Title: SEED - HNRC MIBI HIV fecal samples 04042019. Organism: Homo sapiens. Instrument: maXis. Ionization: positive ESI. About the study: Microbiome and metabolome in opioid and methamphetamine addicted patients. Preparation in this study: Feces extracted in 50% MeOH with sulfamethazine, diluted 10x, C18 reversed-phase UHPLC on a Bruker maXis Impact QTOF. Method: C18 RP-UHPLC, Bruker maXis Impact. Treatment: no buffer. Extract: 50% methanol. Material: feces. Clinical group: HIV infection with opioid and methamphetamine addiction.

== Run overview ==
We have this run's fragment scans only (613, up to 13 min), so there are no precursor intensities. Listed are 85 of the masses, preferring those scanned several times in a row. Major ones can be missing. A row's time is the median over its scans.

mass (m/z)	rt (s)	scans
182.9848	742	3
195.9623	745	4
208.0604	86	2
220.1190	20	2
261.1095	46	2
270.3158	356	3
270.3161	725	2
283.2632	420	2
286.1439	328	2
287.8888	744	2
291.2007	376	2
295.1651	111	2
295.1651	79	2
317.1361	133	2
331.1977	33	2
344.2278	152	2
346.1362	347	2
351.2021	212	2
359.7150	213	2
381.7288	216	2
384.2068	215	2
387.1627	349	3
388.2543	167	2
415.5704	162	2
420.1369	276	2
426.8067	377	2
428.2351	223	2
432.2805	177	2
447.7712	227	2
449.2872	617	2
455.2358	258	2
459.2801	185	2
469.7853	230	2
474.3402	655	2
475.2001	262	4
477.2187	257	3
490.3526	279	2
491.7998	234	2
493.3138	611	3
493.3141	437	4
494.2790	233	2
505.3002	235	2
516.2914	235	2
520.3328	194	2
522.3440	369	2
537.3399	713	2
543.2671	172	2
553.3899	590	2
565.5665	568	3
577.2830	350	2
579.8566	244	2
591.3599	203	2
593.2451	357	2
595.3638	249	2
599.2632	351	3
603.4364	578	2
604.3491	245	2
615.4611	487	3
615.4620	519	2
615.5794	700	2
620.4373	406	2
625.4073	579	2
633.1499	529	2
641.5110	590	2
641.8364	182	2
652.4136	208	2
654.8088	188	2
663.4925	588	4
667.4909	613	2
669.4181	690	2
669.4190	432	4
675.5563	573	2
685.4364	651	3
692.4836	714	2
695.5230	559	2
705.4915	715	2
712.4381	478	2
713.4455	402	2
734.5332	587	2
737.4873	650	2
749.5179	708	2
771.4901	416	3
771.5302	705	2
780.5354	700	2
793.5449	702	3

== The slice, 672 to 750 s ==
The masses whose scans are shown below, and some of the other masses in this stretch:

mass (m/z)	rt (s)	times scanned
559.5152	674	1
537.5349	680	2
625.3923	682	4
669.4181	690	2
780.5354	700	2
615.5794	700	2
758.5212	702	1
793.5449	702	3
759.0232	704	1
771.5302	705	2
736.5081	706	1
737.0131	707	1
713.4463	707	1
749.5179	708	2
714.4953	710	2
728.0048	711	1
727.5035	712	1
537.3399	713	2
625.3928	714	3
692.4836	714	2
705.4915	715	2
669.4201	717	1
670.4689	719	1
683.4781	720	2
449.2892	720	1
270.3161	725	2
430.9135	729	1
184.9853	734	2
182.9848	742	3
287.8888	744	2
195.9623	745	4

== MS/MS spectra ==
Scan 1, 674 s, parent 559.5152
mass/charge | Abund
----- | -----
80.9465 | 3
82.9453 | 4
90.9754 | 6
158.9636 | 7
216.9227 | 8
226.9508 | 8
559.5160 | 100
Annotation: Reads as inorganic or metal-containing ion. Estimated probability 0.80.

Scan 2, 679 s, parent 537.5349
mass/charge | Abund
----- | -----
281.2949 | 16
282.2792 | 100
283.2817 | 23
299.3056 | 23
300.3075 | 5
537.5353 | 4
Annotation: [M+H]+ of C34H68N2O2; a weak lead is N-[2-(hexadecanoylamino)ethyl]hexadecanamide, CCCCCCCCCCCCCCCC(=O)NCCNC(=O)CCCCCCCCCCCCCCC or something close to it. Estimated probability 0.68.
Peaks:
- 281.2949: C18H37N2+
- 282.2792: C18H36NO+
- 299.3056: C18H39N2O+
- 537.5353: C34H69N2O2+ (precursor)

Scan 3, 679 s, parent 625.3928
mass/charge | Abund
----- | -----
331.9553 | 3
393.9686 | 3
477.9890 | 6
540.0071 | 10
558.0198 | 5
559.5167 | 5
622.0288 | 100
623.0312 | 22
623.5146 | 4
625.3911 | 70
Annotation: Ion formula probably C32H58NaO10+. This ion alone may not settle the call. Some main peaks are unassigned, so the spectrum may be mixed.

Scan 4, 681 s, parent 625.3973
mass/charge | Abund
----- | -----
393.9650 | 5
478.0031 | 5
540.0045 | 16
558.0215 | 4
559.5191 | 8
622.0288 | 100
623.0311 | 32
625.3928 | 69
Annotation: Ion formula probably C34H57O10+. The call may need more than this one scan. Some main peaks are unassigned, so the spectrum may be mixed.

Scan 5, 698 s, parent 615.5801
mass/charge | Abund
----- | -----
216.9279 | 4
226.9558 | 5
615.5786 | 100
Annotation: Reads as inorganic or metal-containing ion. This scan alone may not settle the call. Estimated probability 0.78.

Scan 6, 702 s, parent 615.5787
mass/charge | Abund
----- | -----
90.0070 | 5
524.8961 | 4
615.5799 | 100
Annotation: Ion formula probably C38H76N2NaO2+. This ion alone may not settle the call. Estimated probability 0.72.

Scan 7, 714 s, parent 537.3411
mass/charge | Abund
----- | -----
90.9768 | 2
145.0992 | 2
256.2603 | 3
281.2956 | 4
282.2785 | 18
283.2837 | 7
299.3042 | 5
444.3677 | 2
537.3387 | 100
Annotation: Ion formula probably C30H49O8+. This scan alone may not settle the call.

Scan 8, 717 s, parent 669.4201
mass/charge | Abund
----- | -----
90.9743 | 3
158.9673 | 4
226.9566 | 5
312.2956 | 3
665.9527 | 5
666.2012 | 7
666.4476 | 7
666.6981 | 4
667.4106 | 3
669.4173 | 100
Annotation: Composition C34H62NaO11+; not identified further. This ion alone may not settle the call.

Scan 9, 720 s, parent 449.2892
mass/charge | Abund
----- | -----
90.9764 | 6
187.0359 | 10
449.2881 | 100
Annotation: C24H42NaO6+; most likely C24H42O6 as [M+Na]+. No structure assigned. This ion alone may not settle the call. Estimated probability 0.70.

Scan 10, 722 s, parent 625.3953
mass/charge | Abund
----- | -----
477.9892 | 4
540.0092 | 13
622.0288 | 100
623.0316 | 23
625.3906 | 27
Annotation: Ion formula probably C32H58NaO10+. This ion alone may not settle the call. Some main peaks are unassigned, so the spectrum may be mixed.

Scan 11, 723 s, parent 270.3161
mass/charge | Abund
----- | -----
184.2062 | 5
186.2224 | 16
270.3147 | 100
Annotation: Composition C18H40N+; not identified further. This scan alone may not settle the call.

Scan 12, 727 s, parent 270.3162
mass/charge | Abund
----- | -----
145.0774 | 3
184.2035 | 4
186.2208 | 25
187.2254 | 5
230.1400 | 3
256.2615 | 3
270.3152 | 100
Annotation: Composition C18H40N+; not identified further. Estimated probability 0.95. Class: Organonitrogen compounds. This scan alone may not settle the call.
Peaks:
- 186.2208: C12H28N+ loss of C6H12
- 270.3152: C18H40N+ (precursor)

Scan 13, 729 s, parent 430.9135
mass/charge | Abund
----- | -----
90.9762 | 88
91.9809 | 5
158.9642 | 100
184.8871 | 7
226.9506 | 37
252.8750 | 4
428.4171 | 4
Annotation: Reads as salt cluster ion. Estimated probability 0.84.

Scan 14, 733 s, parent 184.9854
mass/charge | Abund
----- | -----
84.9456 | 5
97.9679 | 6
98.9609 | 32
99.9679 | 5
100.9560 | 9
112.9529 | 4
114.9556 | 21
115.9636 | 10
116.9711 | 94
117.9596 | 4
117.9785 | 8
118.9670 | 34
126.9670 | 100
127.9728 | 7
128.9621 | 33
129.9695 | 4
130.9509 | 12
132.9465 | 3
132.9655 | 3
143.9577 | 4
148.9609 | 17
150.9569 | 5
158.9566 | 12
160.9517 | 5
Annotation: Reads as inorganic or metal-containing ion. Estimated probability 0.80.

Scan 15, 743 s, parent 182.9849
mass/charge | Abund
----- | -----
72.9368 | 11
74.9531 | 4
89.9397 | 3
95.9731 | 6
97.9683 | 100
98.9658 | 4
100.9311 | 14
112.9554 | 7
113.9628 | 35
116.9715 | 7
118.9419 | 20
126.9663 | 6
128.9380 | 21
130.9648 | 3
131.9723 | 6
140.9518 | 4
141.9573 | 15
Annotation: Reads as inorganic or metal-containing ion. Estimated probability 0.80.

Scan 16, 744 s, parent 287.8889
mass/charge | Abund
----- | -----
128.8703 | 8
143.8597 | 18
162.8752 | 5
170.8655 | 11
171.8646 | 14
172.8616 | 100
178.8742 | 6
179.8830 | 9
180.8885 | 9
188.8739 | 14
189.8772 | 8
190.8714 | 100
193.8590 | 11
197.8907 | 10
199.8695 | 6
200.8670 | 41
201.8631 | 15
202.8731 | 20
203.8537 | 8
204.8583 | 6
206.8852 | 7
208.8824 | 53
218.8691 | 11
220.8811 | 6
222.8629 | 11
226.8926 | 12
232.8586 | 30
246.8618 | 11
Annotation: Reads as inorganic or metal-containing ion. Estimated probability 0.80.

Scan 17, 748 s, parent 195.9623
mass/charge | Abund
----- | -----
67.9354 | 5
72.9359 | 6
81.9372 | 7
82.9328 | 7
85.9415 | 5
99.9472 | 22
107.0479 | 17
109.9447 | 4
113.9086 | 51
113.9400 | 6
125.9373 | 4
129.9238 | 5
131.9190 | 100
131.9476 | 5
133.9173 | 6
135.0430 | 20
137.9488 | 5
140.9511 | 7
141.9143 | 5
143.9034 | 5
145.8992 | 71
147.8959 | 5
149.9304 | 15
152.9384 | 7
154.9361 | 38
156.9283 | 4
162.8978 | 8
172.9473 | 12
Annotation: Reads as inorganic or metal-containing ion. Estimated probability 0.80.

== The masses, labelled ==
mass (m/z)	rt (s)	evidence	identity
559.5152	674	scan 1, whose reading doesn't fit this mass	not assigned
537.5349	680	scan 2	tentatively N-[2-(hexadecanoylamino)ethyl]hexadecanamide or an isomer, C34H68N2O2 [M+H]+, usually a lab contaminant
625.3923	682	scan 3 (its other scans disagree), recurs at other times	tentatively C32H58NaO10+ (the spectrum may be mixed) (perhaps background, or a peak's tail)
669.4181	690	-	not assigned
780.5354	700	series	likely an ethoxylated polymer, in a series with steps of C2H4O
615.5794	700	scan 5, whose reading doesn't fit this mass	not assigned
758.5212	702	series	likely an ethoxylated polymer, in a series with steps of C2H4O
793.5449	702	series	likely an ethoxylated polymer, in a series with steps of C2H4O
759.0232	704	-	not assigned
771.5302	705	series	likely an ethoxylated polymer, in a series with steps of C2H4O
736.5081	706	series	likely an ethoxylated polymer, in a series with steps of C2H4O
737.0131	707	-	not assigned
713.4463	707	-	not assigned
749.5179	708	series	likely an ethoxylated polymer, in a series with steps of C2H4O
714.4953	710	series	likely an ethoxylated polymer, in a series with steps of C2H4O
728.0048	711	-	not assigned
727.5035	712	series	likely an ethoxylated polymer, in a series with steps of C2H4O
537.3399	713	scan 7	tentatively C30H49O8+
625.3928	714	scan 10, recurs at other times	tentatively C32H58NaO10+ (the spectrum may be mixed) (perhaps background, or a peak's tail)
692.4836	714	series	likely an ethoxylated polymer, in a series with steps of C2H4O
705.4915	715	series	likely an ethoxylated polymer, in a series with steps of C2H4O
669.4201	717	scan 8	probably C34H62NaO11+
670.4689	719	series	likely an ethoxylated polymer, in a series with steps of C2H4O
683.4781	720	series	likely an ethoxylated polymer, in a series with steps of C2H4O
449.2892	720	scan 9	probably C24H42O6 [M+Na]+
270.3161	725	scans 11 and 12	probably C18H40N+
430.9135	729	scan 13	probably a salt cluster ion
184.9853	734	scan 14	probably an inorganic or metal-containing ion
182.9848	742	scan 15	probably an inorganic or metal-containing ion
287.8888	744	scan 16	probably an inorganic or metal-containing ion
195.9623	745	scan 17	probably an inorganic or metal-containing ion